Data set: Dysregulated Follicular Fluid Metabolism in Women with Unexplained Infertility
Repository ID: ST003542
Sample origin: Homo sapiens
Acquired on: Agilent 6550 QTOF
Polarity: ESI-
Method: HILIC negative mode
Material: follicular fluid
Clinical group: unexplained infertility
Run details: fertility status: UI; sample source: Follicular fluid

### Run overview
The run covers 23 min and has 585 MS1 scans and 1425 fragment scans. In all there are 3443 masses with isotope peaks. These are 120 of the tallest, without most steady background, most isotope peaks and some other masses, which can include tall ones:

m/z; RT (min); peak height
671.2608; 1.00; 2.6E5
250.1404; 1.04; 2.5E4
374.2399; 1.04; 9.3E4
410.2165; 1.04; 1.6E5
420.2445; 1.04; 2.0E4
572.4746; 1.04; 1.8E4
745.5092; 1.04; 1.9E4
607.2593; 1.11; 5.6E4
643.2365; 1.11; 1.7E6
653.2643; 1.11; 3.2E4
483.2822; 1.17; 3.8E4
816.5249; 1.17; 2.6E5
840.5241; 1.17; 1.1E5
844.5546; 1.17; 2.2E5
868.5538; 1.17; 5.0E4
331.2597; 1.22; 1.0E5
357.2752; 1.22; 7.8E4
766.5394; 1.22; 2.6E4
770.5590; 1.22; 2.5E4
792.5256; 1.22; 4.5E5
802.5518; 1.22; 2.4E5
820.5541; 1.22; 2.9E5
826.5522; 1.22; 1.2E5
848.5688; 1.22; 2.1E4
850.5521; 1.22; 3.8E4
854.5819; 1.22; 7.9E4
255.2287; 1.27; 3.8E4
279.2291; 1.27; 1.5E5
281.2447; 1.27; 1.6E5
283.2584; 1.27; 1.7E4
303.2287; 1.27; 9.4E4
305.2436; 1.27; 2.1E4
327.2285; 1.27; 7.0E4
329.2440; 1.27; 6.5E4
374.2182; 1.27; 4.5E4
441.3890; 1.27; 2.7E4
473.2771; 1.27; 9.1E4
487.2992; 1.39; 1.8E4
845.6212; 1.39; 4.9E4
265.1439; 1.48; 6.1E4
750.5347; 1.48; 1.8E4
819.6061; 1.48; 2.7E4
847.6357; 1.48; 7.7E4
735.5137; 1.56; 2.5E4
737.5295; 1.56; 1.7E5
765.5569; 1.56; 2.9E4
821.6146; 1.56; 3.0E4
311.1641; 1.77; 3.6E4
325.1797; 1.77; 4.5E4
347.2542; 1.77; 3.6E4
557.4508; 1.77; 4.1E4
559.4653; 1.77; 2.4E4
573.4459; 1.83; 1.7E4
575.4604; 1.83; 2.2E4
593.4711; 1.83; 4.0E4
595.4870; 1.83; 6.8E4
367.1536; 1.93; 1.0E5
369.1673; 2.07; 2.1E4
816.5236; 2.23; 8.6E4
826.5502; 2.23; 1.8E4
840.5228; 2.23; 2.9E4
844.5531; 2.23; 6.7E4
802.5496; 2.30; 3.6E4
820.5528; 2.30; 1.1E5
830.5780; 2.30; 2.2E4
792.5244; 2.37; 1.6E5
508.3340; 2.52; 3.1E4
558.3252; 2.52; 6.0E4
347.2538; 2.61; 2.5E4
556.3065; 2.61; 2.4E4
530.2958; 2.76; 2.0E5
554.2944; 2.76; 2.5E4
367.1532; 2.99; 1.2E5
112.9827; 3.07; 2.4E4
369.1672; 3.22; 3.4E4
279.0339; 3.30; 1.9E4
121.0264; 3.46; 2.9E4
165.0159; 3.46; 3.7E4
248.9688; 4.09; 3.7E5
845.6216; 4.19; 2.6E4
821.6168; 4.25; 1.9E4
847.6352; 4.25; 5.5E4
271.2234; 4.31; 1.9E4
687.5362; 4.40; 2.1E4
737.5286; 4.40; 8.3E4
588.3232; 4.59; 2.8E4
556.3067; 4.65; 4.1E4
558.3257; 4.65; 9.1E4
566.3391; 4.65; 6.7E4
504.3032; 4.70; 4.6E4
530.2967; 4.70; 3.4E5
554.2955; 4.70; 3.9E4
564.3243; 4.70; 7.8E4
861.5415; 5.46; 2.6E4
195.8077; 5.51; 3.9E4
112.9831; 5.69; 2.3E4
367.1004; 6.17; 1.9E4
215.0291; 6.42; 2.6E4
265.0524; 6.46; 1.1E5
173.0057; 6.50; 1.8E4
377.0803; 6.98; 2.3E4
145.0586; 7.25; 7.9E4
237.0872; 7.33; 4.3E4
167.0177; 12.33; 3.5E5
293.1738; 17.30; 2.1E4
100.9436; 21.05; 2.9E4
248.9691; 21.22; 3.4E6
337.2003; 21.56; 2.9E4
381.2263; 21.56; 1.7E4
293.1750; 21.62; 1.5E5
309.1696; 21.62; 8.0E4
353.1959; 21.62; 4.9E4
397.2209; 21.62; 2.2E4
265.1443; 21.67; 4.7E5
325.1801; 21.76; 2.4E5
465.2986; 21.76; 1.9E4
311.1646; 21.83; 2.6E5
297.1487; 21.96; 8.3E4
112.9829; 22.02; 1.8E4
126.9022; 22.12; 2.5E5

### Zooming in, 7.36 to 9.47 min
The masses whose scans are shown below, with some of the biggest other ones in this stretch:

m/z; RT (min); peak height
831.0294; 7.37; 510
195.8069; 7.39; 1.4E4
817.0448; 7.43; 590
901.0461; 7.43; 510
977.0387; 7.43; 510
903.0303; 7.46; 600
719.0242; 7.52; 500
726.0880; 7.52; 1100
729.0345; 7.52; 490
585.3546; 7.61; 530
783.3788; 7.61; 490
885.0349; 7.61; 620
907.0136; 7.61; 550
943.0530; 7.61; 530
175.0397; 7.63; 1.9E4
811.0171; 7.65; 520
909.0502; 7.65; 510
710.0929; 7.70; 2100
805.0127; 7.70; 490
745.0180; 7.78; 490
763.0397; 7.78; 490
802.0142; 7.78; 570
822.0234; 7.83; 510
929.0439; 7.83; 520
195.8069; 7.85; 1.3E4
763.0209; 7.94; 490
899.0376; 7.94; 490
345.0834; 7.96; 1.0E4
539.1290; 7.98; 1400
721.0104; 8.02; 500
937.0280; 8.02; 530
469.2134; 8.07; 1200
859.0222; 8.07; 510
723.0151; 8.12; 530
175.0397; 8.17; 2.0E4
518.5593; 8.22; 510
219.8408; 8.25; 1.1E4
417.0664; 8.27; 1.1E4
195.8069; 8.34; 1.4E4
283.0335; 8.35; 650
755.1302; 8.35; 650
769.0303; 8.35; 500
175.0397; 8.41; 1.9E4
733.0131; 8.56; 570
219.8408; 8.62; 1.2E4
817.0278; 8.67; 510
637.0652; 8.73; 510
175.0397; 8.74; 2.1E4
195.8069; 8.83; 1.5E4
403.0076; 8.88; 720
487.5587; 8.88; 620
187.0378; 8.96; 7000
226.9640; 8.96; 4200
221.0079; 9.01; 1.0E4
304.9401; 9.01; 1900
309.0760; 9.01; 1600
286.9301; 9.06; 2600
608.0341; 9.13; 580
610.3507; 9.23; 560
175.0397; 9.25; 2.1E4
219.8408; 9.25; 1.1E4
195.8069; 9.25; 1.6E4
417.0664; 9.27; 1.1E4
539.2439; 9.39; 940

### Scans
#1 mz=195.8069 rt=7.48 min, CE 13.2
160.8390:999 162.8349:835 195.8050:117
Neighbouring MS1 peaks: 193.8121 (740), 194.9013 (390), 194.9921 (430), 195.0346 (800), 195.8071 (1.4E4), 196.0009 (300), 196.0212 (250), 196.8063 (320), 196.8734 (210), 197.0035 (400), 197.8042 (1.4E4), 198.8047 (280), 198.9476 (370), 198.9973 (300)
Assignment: Reads as inorganic or metal-containing ion. Estimated probability 0.80.

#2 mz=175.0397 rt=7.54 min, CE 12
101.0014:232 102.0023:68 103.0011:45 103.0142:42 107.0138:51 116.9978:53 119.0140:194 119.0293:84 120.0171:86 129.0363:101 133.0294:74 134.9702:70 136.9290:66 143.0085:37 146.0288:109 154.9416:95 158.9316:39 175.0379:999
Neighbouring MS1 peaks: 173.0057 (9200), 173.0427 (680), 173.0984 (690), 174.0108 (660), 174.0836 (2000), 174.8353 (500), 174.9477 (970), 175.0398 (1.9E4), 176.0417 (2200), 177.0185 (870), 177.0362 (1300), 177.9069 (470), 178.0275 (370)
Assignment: Precursor loses C2H2O to 133.0294. Best ion formula, uncertain: C10H7O3-. A better scan would help confirm this.

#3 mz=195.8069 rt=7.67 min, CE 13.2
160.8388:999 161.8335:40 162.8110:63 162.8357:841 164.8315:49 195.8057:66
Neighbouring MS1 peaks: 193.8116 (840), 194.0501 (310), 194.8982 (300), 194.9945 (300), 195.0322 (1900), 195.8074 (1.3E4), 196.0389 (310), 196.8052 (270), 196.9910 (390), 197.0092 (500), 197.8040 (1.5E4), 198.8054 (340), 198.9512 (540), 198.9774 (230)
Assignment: Reads as inorganic or metal-containing ion. Estimated probability 0.80.

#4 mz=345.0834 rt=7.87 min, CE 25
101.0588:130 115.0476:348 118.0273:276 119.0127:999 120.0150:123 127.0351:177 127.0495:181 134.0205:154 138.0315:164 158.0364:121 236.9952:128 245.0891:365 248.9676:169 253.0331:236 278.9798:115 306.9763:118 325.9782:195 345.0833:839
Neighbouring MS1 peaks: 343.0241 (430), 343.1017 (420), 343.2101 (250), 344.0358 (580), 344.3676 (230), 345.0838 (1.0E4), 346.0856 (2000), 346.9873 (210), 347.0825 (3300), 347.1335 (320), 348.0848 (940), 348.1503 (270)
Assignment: Low-mass fragments fit 127.0495 C5H7N2O2-. No confident formula. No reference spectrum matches.

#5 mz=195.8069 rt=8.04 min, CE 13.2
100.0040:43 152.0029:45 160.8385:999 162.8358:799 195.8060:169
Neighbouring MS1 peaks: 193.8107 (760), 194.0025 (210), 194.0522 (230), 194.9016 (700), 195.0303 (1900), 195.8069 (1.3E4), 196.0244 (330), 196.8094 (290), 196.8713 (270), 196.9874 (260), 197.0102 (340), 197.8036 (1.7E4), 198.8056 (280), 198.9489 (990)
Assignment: Reads as inorganic or metal-containing ion. Estimated probability 0.80.

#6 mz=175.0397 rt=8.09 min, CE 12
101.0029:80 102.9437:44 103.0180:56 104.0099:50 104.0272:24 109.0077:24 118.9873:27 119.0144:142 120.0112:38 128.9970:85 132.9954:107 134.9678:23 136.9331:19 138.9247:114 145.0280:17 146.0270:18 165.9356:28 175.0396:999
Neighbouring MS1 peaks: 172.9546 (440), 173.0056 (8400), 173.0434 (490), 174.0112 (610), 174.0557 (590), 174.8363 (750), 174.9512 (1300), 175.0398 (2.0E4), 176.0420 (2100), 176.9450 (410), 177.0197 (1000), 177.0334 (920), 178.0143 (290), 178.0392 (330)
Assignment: Precursor loses CH2O to 145.0280, C2H6O to 128.9970. Best ion formula, uncertain: C10H7O3-. A better scan would help confirm this.

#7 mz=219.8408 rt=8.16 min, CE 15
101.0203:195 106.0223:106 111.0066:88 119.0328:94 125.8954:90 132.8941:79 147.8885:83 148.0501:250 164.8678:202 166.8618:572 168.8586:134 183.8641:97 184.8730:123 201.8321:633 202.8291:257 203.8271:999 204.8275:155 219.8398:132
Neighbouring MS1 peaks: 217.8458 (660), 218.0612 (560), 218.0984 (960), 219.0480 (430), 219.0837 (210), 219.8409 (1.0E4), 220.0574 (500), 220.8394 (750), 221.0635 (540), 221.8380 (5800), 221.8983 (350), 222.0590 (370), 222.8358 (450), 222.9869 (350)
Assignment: Reads as inorganic or metal-containing ion. Estimated probability 0.80.

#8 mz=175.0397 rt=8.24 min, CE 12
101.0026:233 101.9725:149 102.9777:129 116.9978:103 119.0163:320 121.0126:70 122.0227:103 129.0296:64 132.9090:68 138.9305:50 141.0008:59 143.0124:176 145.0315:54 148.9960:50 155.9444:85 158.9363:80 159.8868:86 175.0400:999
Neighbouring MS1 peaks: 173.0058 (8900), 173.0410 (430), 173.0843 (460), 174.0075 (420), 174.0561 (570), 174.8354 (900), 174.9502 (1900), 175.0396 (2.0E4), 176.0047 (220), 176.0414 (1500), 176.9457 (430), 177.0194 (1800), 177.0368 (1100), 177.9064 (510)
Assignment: Precursor loses CH4O to 143.0124. Best ion formula, uncertain: C10H7O3-. A better scan would help confirm this.

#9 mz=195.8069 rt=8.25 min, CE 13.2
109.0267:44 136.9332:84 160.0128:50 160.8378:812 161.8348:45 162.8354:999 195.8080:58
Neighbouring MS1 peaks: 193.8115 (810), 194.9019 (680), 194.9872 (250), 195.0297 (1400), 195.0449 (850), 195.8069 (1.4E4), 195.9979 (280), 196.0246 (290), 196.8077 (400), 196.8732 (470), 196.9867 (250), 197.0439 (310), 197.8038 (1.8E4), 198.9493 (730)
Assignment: Reads as inorganic or metal-containing ion. Estimated probability 0.80.

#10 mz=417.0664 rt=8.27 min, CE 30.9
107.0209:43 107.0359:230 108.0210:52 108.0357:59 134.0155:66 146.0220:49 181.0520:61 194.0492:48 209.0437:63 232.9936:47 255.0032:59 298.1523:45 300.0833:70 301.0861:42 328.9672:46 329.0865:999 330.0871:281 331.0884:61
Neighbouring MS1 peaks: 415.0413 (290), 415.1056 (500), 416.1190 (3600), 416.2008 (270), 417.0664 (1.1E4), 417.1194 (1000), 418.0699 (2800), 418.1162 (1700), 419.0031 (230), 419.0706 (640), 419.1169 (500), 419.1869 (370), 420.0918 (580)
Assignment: Candidate ion formulas, none certain: C18H17N4O4S2-, score 0.25. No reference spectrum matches.

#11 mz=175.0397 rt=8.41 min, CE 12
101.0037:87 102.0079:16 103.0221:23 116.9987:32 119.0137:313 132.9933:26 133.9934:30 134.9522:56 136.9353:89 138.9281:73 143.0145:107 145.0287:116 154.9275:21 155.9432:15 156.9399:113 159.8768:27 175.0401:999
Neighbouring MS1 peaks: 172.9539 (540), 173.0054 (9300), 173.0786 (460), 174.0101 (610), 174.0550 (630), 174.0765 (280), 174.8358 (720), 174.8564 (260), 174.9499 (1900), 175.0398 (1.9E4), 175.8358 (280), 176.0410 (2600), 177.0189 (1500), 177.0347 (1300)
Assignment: Precursor loses CH2O to 145.0287, CH4O to 143.0145. Best ion formula, uncertain: C10H7O3-. A better scan would help confirm this.

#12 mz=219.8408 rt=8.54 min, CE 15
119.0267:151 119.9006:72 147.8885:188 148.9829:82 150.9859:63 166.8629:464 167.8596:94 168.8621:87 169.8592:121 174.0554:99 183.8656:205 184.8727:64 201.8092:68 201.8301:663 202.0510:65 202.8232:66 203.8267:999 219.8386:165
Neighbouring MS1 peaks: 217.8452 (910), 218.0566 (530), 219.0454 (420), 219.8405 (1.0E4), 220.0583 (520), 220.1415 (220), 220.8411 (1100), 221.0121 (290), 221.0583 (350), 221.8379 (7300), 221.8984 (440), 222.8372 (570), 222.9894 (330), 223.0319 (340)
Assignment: Reads as inorganic or metal-containing ion. Estimated probability 0.80.

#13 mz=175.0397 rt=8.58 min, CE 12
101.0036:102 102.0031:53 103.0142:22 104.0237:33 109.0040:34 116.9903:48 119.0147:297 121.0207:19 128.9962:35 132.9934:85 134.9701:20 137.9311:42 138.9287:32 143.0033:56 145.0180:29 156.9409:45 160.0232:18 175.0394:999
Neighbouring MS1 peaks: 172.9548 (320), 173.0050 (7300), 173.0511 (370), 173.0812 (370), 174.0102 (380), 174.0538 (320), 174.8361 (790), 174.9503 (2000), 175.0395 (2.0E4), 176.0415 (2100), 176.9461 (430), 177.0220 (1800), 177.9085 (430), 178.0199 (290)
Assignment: Precursor loses C3H6 to 132.9934. Best ion formula, uncertain: C10H7O3-. A better scan would help confirm this.

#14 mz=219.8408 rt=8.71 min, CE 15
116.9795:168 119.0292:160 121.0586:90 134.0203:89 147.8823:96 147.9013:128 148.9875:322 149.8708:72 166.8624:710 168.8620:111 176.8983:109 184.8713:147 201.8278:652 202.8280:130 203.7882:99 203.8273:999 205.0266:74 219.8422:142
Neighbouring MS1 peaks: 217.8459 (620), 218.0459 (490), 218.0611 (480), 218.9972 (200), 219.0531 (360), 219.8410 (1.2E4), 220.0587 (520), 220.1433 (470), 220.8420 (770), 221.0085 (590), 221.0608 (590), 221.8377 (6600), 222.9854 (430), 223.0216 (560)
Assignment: Reads as inorganic or metal-containing ion. Estimated probability 0.80.

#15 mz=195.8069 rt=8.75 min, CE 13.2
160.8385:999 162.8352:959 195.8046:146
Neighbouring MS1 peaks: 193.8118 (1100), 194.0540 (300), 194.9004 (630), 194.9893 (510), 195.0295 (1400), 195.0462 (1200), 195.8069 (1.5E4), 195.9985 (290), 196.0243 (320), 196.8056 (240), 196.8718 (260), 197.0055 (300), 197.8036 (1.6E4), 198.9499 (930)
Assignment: Reads as inorganic or metal-containing ion. Estimated probability 0.80.

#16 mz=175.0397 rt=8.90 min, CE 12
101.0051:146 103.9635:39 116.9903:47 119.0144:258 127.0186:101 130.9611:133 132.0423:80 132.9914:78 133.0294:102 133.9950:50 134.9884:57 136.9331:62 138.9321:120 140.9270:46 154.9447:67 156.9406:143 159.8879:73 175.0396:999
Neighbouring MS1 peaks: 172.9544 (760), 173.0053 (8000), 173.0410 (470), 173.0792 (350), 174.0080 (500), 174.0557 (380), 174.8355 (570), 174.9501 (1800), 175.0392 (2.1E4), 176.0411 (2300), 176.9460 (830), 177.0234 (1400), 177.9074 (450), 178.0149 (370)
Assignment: Precursor loses C2H2O to 133.0294. Best ion formula, uncertain: C10H7O3-. A better scan would help confirm this.

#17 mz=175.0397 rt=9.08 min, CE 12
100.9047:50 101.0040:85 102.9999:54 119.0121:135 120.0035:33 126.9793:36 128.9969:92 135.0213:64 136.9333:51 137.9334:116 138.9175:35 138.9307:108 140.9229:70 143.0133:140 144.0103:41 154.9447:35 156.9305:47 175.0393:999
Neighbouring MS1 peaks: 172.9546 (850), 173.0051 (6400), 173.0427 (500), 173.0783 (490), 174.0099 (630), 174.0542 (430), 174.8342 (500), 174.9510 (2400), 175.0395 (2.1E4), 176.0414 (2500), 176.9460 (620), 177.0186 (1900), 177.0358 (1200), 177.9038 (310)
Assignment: Precursor loses CH4O to 143.0133, C2H6O to 128.9969. Best ion formula, uncertain: C10H7O3-. A better scan would help confirm this.

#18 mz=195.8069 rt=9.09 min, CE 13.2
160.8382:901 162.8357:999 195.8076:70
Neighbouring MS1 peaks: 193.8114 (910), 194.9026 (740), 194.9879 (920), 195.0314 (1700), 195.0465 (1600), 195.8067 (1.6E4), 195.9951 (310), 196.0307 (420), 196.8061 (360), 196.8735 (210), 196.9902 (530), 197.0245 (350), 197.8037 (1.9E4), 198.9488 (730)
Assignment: Reads as inorganic or metal-containing ion. Estimated probability 0.80.

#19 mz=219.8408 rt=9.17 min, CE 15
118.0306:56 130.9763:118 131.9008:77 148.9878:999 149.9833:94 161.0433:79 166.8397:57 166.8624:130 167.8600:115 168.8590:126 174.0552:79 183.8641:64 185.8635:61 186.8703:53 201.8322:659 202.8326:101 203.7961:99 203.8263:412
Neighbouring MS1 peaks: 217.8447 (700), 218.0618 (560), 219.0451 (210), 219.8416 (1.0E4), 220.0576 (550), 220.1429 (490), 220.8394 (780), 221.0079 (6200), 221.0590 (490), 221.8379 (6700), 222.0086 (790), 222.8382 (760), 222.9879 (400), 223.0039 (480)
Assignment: Reads as inorganic or metal-containing ion. Estimated probability 0.80.

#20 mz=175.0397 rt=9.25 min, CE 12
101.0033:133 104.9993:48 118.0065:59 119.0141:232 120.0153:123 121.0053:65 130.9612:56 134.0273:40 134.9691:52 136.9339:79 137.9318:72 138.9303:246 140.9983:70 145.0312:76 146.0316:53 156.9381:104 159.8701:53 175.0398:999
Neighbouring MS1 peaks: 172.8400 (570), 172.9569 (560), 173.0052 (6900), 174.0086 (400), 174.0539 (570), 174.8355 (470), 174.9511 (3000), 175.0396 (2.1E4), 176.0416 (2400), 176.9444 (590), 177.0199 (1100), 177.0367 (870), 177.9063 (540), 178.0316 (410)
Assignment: Best ion formula, uncertain: C10H7O3-. A better scan would help confirm this.

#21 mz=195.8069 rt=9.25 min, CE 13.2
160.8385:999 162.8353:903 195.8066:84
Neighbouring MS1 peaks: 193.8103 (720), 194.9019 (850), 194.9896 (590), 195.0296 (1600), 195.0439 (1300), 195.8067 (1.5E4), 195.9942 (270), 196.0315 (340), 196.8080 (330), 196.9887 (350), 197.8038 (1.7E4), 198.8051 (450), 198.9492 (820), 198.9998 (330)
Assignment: Reads as inorganic or metal-containing ion. Estimated probability 0.80.

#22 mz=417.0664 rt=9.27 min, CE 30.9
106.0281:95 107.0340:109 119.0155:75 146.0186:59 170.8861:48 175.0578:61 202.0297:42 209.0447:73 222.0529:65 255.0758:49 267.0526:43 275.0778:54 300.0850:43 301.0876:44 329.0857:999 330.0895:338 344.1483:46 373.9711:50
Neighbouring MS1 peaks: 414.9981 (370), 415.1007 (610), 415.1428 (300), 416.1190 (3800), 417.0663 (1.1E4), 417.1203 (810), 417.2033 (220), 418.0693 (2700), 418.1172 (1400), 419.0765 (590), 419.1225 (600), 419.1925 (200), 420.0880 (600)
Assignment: Candidate ion formulas, none certain: C18H17N4O4S2-, score 0.16. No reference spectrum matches.

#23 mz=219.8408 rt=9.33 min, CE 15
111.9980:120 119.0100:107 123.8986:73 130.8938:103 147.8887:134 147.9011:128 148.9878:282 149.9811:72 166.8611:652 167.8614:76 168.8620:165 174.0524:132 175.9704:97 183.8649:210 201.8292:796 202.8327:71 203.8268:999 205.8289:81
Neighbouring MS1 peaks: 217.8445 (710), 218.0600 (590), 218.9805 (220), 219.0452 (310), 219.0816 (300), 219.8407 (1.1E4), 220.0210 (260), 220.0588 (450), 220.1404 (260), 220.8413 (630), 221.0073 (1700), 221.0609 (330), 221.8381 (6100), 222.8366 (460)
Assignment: Reads as inorganic or metal-containing ion. Estimated probability 0.80.

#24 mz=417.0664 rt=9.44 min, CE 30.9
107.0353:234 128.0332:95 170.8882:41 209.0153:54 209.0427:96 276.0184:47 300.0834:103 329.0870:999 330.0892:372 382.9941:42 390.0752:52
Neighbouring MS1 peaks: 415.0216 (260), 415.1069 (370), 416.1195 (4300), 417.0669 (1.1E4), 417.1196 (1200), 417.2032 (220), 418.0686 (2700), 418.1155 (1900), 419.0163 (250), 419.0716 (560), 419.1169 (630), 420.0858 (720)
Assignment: Candidate ion formulas, none certain: C18H17N4O4S2-, score 0.23. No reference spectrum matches.

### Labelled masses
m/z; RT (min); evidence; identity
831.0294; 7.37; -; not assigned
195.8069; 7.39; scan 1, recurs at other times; probably an inorganic or metal-containing ion (perhaps background, or a peak's tail)
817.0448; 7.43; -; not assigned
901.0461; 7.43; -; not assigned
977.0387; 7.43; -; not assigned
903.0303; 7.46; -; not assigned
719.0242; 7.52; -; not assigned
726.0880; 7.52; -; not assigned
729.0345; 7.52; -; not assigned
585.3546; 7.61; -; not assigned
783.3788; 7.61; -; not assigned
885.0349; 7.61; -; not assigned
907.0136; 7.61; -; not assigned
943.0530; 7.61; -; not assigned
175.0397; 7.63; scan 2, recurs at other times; tentatively C10H7O3- (perhaps background, or a peak's tail)
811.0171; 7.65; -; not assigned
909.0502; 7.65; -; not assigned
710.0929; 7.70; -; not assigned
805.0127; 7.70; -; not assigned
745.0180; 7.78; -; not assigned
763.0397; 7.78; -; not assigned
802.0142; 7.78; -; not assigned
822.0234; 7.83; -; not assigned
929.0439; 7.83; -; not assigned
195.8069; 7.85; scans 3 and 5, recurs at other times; probably an inorganic or metal-containing ion (perhaps background, or a peak's tail)
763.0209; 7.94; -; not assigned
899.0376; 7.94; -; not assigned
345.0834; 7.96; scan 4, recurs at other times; not assigned (perhaps background, or a peak's tail)
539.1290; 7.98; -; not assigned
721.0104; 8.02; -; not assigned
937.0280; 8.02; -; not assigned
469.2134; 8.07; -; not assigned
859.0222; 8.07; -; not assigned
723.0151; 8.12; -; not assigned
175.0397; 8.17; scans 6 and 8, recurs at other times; tentatively C10H7O3- (perhaps background, or a peak's tail)
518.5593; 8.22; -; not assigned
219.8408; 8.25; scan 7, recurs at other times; probably an inorganic or metal-containing ion (perhaps background, or a peak's tail)
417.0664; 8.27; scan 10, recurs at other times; not assigned (perhaps background, or a peak's tail)
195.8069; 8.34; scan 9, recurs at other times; probably an inorganic or metal-containing ion (perhaps background, or a peak's tail)
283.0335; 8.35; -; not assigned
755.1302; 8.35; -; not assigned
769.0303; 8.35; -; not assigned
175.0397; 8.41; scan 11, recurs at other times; tentatively C10H7O3- (perhaps background, or a peak's tail)
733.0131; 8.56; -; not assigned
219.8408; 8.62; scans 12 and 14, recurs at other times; probably an inorganic or metal-containing ion (perhaps background, or a peak's tail)
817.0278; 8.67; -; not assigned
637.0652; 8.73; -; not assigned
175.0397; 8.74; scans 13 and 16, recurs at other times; tentatively C10H7O3- (perhaps background, or a peak's tail)
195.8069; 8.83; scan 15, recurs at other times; probably an inorganic or metal-containing ion (perhaps background, or a peak's tail)
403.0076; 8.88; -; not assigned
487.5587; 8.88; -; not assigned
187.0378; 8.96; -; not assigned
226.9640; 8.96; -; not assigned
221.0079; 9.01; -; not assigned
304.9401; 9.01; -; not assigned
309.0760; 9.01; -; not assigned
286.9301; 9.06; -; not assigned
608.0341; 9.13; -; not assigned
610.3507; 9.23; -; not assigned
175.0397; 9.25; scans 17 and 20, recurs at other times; tentatively C10H7O3- (perhaps background, or a peak's tail)
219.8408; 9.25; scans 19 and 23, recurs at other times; probably an inorganic or metal-containing ion (perhaps background, or a peak's tail)
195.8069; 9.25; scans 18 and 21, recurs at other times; probably an inorganic or metal-containing ion (perhaps background, or a peak's tail)
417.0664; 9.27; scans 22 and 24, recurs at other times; not assigned (perhaps background, or a peak's tail)
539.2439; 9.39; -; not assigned